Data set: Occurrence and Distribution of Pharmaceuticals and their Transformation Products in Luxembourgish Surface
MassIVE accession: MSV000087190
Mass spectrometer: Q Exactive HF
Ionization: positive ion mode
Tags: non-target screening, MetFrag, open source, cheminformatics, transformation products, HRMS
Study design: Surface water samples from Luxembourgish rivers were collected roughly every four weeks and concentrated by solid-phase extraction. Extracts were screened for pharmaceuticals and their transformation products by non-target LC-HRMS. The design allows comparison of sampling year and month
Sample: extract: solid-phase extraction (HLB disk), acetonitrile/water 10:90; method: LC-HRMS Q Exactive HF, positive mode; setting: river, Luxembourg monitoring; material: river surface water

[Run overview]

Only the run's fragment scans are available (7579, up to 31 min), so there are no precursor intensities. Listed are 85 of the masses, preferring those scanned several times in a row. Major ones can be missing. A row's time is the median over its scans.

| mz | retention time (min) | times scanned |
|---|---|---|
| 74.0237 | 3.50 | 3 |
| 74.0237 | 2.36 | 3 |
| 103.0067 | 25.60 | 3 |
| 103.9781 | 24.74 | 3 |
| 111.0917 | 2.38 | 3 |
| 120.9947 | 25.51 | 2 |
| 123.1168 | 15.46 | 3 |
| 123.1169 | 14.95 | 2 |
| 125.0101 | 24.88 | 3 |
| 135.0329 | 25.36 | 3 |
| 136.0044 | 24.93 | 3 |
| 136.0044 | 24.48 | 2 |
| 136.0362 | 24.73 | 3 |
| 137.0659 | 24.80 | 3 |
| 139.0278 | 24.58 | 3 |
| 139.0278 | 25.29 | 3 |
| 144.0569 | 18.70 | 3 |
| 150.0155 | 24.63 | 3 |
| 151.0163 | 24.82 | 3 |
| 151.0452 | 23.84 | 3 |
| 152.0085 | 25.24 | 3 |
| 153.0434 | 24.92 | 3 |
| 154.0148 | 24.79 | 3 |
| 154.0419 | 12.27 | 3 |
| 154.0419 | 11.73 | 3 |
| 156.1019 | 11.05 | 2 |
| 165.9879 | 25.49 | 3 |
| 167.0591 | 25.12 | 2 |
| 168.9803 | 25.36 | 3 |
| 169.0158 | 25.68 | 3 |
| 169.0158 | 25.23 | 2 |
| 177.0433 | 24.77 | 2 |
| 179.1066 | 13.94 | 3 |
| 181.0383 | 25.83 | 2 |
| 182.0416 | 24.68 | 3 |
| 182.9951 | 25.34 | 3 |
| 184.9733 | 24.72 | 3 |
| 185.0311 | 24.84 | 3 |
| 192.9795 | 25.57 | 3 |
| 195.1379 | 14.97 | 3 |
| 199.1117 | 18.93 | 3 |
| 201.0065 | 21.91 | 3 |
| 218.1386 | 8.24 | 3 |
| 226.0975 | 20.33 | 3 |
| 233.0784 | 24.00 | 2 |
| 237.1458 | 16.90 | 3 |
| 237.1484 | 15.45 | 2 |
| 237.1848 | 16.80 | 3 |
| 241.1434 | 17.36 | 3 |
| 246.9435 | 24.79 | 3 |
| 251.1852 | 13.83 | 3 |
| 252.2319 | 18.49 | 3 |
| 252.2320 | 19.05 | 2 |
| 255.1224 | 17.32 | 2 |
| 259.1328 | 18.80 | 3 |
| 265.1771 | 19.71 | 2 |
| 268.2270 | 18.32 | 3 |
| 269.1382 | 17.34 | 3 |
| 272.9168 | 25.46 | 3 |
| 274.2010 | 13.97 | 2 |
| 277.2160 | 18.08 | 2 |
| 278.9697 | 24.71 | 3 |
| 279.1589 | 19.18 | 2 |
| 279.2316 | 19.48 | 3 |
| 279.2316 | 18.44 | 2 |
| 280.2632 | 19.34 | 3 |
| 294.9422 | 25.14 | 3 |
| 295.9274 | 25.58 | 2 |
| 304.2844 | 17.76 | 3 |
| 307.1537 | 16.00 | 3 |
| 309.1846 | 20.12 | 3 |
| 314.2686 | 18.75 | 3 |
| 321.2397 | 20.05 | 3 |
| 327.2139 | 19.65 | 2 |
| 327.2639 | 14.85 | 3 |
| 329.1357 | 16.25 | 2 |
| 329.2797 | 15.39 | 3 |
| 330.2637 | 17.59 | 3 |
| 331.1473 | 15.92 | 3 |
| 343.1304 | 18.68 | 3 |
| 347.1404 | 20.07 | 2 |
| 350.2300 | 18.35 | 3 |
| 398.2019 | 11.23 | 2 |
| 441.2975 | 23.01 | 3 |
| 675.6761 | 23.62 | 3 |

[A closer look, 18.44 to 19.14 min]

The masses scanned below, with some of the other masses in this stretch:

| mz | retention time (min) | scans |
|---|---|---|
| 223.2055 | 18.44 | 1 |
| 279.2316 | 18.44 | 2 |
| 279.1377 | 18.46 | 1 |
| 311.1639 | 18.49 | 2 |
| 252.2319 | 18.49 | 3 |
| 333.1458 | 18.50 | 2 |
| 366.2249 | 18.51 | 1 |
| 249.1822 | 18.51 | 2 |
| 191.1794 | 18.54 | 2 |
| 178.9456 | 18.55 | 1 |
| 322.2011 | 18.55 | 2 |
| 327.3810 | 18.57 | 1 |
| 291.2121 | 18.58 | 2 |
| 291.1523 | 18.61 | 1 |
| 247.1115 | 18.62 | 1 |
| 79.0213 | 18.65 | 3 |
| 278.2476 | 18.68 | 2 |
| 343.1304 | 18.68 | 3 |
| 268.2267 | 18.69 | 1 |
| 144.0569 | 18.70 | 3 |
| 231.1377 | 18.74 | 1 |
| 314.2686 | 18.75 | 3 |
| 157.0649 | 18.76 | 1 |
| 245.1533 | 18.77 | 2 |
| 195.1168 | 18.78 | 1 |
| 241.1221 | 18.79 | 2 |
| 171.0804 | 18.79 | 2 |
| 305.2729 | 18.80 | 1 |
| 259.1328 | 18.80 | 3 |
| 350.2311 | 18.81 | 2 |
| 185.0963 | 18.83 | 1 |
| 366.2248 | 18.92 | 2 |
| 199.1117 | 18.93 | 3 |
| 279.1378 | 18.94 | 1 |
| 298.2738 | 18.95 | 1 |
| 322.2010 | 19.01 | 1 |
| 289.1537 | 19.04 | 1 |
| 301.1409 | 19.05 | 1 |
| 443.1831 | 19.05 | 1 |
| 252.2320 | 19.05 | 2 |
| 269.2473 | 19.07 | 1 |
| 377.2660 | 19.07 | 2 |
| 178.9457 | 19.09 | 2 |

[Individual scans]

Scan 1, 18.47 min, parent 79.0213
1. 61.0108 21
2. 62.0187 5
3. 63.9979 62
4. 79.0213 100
Dimethyl sulfoxide, C[S+](C)[O-]; C2H6OS, [M+H]+. No standard was run. Confidence 0.90.
Chance of each structure for C2H6OS [M+H]+:
- Dimethyl sulfoxide, C[S+](C)[O-], p=90%
- other, p=10%
Peak assignments:
- 79.0213 C2H7OS+ precursor
- 61.0108 C2H5S+ loss of H2O

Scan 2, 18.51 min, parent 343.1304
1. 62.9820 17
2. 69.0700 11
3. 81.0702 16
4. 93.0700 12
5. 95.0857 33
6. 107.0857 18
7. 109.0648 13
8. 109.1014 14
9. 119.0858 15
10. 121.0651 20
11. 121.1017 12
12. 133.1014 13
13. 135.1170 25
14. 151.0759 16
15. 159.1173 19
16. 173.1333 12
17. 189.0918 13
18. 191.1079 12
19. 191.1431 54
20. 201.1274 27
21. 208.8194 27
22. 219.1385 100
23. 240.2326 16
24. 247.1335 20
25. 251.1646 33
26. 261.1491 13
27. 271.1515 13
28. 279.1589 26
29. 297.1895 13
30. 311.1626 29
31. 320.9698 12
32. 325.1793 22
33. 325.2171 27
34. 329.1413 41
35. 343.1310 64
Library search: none. No formula scored well. Small ions: 173.1333 C13H17+, 159.1173 C12H15+, 151.0759 C9H11O2+, 135.1170 C10H15+, 133.1014 C10H13+, 121.1017 C9H13+, 121.0651 C8H9O+, 119.0858 C9H11+, 109.1014 C8H13+, 109.0648 C7H9O+, 107.0857 C8H11+, 95.0857 C7H11+, 93.0700 C7H9+, 81.0702 C6H9+, 69.0700 C5H9+.

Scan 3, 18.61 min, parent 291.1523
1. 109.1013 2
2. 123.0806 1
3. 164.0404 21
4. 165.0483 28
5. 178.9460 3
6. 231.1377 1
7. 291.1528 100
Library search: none. Ranked ion formulas (unconfirmed): C16H23N2OS+ 0.31. Small ions: 109.1013 C8H13+.

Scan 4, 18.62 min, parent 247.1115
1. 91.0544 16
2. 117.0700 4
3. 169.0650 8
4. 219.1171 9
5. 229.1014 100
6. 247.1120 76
Ion C18H15O+, likely [M+H]+ of C18H14O; structure open. Confidence 0.83.
Peak assignments:
- 247.1120 C18H15O+ precursor
- 229.1014 C18H13+ loss of H2O
- 219.1171 C17H15+ loss of CO
- 169.0650 C12H9O+ loss of C6H6
- 117.0700 C9H9+
- 91.0544 C7H7+

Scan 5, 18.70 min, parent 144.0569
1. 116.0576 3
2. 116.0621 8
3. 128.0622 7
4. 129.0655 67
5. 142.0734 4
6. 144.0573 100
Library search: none. No formula scored well. Precursor loses CO to 116.0621.

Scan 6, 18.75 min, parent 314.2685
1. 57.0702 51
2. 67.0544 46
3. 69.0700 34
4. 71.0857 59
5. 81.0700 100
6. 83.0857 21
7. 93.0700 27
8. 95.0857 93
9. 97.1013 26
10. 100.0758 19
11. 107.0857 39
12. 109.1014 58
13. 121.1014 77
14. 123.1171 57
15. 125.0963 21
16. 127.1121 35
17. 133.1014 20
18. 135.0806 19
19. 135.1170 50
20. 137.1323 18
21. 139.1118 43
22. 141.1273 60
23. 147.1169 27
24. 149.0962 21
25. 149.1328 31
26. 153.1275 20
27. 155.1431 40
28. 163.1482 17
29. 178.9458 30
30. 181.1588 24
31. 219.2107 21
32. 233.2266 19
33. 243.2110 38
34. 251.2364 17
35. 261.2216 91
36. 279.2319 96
The ion is C18H36NO3+. Confidence 1.00.
Peak assignments:
- 279.2319 C18H31O2+ loss of H2O + NH3
- 261.2216 C18H29O+ loss of 2 H2O + NH3
- 251.2364 C17H31O+ loss of CH5NO2
- 243.2110 C18H27+
- 233.2266 C17H29+
- 219.2107 C16H27+
- 181.1588 C12H21O+
- 163.1482 C12H19+
- 155.1431 C10H19O+
- 153.1275 C10H17O+
- 149.1328 C11H17+
- 149.0962 C10H13O+
- 147.1169 C11H15+
- 141.1273 C9H17O+
- 139.1118 C9H15O+
- 137.1323 C10H17+
- 135.1170 C10H15+
- 135.0806 C9H11O+
- 133.1014 C10H13+
- 127.1121 C8H15O+
- 125.0963 C8H13O+
- 123.1171 C9H15+
- 121.1014 C9H13+
- 109.1014 C8H13+
- 107.0857 C8H11+
- 97.1013 C7H13+
- 95.0857 C7H11+
- 93.0700 C7H9+
- 83.0857 C6H11+
- 81.0700 C6H9+
- 71.0857 C5H11+
- 69.0700 C5H9+
- 67.0544 C5H7+
- 57.0702 C4H9+

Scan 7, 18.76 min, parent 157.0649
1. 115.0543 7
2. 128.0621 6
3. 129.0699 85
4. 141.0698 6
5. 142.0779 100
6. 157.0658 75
The ion is C11H9O+.

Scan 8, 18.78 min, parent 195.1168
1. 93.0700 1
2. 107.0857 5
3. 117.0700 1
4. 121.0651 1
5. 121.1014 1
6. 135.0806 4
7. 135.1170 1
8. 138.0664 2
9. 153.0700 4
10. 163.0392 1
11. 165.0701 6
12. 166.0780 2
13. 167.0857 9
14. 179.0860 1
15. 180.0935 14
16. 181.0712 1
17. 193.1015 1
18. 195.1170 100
The ion is C15H15+. Confidence 0.95.
Peak assignments:
- 195.1170 C15H15+ precursor
- 180.0935 C14H12+•
- 179.0860 C14H11+ loss of CH4
- 167.0857 C13H11+ loss of C2H4
- 166.0780 C13H10+•
- 165.0701 C13H9+ loss of C2H6
- 153.0700 C12H9+ loss of C3H6
- 117.0700 C9H9+ loss of C6H6
- 107.0857 C8H11+ loss of C7H4
- 93.0700 C7H9+

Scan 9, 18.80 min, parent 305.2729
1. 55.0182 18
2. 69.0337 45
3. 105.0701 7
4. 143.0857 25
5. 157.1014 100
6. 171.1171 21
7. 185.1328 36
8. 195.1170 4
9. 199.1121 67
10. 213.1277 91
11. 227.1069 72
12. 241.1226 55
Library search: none. No formula scored well. Small ions: 105.0701 C8H9+, 69.0337 C4H5O+, 55.0182 C3H3O+.

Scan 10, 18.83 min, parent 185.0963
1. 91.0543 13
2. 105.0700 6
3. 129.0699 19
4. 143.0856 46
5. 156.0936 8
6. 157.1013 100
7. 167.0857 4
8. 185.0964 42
The ion is C13H13O+. Confidence 0.99.
Peak assignments:
- 185.0964 C13H13O+ precursor
- 167.0857 C13H11+ loss of H2O
- 157.1013 C12H13+ loss of CO
- 143.0856 C11H11+ loss of C2H2O
- 129.0699 C10H9+ loss of C3H4O
- 105.0700 C8H9+ loss of C5H4O
- 91.0543 C7H7+ loss of C6H6O

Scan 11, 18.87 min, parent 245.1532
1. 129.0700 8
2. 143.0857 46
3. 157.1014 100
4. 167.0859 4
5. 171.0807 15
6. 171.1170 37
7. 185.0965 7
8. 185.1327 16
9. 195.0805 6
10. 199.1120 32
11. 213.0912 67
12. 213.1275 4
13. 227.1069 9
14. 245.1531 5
The ion is C16H21O2+. Confidence 1.00.
Peak assignments:
- 245.1531 C16H21O2+ precursor
- 213.1275 C15H17O+ loss of CH4O
- 199.1120 C14H15O+ loss of C2H6O
- 185.1327 C14H17+ loss of C2H4O2
- 185.0965 C13H13O+ loss of C3H8O
- 171.1170 C13H15+ loss of C3H6O2
- 171.0807 C12H11O+ loss of C4H10O
- 167.0859 C13H11+
- 157.1014 C12H13+ loss of C4H8O2
- 143.0857 C11H11+
- 129.0700 C10H9+

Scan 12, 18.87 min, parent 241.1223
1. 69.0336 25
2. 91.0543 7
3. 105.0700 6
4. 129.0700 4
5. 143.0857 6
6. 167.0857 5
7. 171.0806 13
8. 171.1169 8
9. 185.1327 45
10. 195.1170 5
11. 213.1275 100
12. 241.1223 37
The ion is C16H17O2+. Confidence 1.00.
Peak assignments:
- 241.1223 C16H17O2+ precursor
- 213.1275 C15H17O+ loss of CO
- 195.1170 C15H15+ loss of CH2O2
- 185.1327 C14H17+ loss of C2O2
- 171.1169 C13H15+ loss of C3H2O2
- 171.0806 C12H11O+ loss of C4H6O
- 167.0857 C13H11+ loss of C3H6O2
- 143.0857 C11H11+ loss of C5H6O2
- 129.0700 C10H9+
- 105.0700 C8H9+
- 91.0543 C7H7+
- 69.0336 C4H5O+

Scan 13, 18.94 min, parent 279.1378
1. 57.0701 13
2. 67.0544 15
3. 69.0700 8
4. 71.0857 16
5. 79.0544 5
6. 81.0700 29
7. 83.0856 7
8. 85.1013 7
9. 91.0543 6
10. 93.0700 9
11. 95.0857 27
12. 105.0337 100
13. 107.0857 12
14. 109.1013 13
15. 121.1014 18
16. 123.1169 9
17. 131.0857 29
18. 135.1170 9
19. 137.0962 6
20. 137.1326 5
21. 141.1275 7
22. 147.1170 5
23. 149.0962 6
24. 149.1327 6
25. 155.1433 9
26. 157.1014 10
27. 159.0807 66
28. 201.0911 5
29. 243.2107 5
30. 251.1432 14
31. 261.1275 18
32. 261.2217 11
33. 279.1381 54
Ion C19H19O2+, likely [M+H]+ of C19H18O2; structure open. Confidence 0.72.
Peak assignments:
- 279.1381 C19H19O2+ precursor
- 261.1275 C19H17O+ loss of H2O
- 251.1432 C18H19O+ loss of CO
- 201.0911 C13H13O2+ loss of C6H6
- 159.0807 C11H11O+
- 157.1014 C12H13+
- 149.0962 C10H13O+
- 147.1170 C11H15+
- 137.0962 C9H13O+
- 131.0857 C10H11+
- 121.1014 C9H13+
- 109.1013 C8H13+
- 107.0857 C8H11+
- 105.0337 C7H5O+
- 95.0857 C7H11+
- 93.0700 C7H9+
- 91.0543 C7H7+
- 83.0856 C6H11+
- 81.0700 C6H9+
- 79.0544 C6H7+
- 71.0857 C5H11+
- 69.0700 C5H9+
- 67.0544 C5H7+
- 57.0701 C4H9+

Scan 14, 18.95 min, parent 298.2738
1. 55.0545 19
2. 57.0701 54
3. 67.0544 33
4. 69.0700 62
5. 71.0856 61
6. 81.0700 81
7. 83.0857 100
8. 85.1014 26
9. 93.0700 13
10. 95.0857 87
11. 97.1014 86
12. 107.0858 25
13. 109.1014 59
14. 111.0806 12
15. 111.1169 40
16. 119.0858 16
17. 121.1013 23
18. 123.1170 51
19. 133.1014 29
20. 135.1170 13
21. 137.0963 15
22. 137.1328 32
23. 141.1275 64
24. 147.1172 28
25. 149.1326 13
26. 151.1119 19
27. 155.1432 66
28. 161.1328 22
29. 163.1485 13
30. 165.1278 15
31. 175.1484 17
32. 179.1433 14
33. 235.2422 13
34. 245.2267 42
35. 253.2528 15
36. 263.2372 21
The ion is C18H36NO2+. Confidence 1.00.
Peak assignments:
- 263.2372 C18H31O+ loss of H2O + NH3
- 253.2528 C17H33O+ loss of CH3NO
- 245.2267 C18H29+ loss of 2 H2O + NH3
- 235.2422 C17H31+ loss of CH5NO2
- 163.1485 C12H19+
- 161.1328 C12H17+
- 155.1432 C10H19O+
- 151.1119 C10H15O+
- 149.1326 C11H17+
- 147.1172 C11H15+
- 141.1275 C9H17O+
- 137.1328 C10H17+
- 137.0963 C9H13O+
- 135.1170 C10H15+
- 133.1014 C10H13+
- 123.1170 C9H15+
- 121.1013 C9H13+
- 119.0858 C9H11+
- 111.1169 C8H15+
- 111.0806 C7H11O+
- 109.1014 C8H13+
- 107.0858 C8H11+
- 97.1014 C7H13+
- 95.0857 C7H11+
- 93.0700 C7H9+
- 85.1014 C6H13+
- 83.0857 C6H11+
- 81.0700 C6H9+
- 71.0856 C5H11+
- 69.0700 C5H9+
- 67.0544 C5H7+
- 57.0701 C4H9+
- 55.0545 C4H7+

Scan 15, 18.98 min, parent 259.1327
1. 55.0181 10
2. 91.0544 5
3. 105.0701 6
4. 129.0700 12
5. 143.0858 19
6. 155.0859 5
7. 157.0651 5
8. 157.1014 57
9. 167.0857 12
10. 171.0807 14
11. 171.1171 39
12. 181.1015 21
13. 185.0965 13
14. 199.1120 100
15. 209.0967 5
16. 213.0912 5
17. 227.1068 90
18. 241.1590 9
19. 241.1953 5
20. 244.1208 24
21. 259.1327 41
The ion is C16H19O3+. Confidence 1.00.
Peak assignments:
- 259.1327 C16H19O3+ precursor
- 227.1068 C15H15O2+ loss of CH4O
- 213.0912 C14H13O2+ loss of C2H6O
- 209.0967 C15H13O+
- 199.1120 C14H15O+ loss of C2H4O2
- 185.0965 C13H13O+ loss of C3H6O2
- 181.1015 C14H13+ loss of C2H6O3
- 171.1171 C13H15+ loss of C3H4O3
- 171.0807 C12H11O+ loss of C4H8O2
- 167.0857 C13H11+ loss of C3H8O3
- 157.1014 C12H13+
- 157.0651 C11H9O+
- 155.0859 C12H11+
- 143.0858 C11H11+
- 129.0700 C10H9+
- 105.0701 C8H9+
- 91.0544 C7H7+
- 55.0181 C3H3O+

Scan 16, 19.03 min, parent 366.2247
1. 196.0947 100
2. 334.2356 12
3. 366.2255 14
Ion C18H33NNaO5+, likely [M+Na]+ of C18H33NO5; structure open. Confidence 0.71.
Peak assignments:
- 366.2255 C18H33NNaO5+ precursor
- 196.0947 C8H15NNaO3+

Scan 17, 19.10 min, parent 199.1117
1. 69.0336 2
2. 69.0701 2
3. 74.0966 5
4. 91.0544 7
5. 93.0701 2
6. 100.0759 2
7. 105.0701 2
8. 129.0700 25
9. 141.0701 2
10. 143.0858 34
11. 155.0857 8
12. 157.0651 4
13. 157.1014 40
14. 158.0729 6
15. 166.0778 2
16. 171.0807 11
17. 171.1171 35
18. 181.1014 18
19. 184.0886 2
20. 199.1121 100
The ion is C14H15O+. Confidence 1.00.
Peak assignments:
- 199.1121 C14H15O+ precursor
- 181.1014 C14H13+ loss of H2O
- 171.1171 C13H15+ loss of CO
- 171.0807 C12H11O+ loss of C2H4
- 158.0729 C11H10O+•
- 157.1014 C12H13+ loss of C2H2O
- 157.0651 C11H9O+ loss of C3H6
- 155.0857 C12H11+ loss of C2H4O
- 143.0858 C11H11+ loss of C3H4O
- 141.0701 C11H9+ loss of C3H6O
- 129.0700 C10H9+ loss of C4H6O
- 105.0701 C8H9+ loss of C6H6O
- 93.0701 C7H9+
- 91.0544 C7H7+
- 69.0701 C5H9+
- 69.0336 C4H5O+

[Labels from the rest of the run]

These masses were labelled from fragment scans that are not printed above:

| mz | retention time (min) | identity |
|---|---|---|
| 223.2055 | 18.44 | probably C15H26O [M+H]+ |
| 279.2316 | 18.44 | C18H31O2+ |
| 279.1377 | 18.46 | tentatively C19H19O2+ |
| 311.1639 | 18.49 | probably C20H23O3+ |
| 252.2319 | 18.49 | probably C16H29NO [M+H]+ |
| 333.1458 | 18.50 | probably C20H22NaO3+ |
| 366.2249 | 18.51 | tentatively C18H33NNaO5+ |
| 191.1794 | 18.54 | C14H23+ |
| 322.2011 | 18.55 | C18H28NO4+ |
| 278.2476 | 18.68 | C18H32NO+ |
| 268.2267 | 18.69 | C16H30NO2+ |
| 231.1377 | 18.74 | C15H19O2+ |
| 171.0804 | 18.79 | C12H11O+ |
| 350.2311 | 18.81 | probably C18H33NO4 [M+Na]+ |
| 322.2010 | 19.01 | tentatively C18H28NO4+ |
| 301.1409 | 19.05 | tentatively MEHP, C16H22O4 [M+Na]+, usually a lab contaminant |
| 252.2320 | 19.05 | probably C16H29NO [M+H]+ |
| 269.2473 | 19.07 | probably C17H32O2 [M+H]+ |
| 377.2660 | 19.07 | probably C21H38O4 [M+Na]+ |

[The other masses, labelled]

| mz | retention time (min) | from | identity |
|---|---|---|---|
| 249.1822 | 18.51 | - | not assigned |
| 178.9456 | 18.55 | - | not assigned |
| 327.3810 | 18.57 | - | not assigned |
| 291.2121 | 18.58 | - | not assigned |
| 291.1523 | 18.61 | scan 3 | not assigned |
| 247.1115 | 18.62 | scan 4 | probably C18H14O [M+H]+ |
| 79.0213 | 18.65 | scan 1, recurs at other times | Dimethyl sulfoxide, C2H6OS [M+H]+, usually a lab contaminant (perhaps background, or a peak's tail) |
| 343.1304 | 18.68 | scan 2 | not assigned |
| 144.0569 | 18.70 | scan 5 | not assigned |
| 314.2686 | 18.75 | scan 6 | C18H36NO3+ |
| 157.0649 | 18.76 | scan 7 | probably C11H9O+ |
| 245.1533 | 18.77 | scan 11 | C16H21O2+ |
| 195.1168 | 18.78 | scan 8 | C15H15+ |
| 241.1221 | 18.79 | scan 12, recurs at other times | C16H17O2+ (perhaps background, or a peak's tail) |
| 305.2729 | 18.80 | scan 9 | not assigned |
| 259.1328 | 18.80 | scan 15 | C16H19O3+ |
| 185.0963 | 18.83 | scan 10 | C13H13O+ |
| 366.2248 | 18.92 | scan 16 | probably C18H33NO5 [M+Na]+ |
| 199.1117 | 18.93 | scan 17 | C14H15O+ |
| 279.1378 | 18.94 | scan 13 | probably C19H18O2 [M+H]+ |
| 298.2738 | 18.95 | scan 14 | C18H36NO2+ |
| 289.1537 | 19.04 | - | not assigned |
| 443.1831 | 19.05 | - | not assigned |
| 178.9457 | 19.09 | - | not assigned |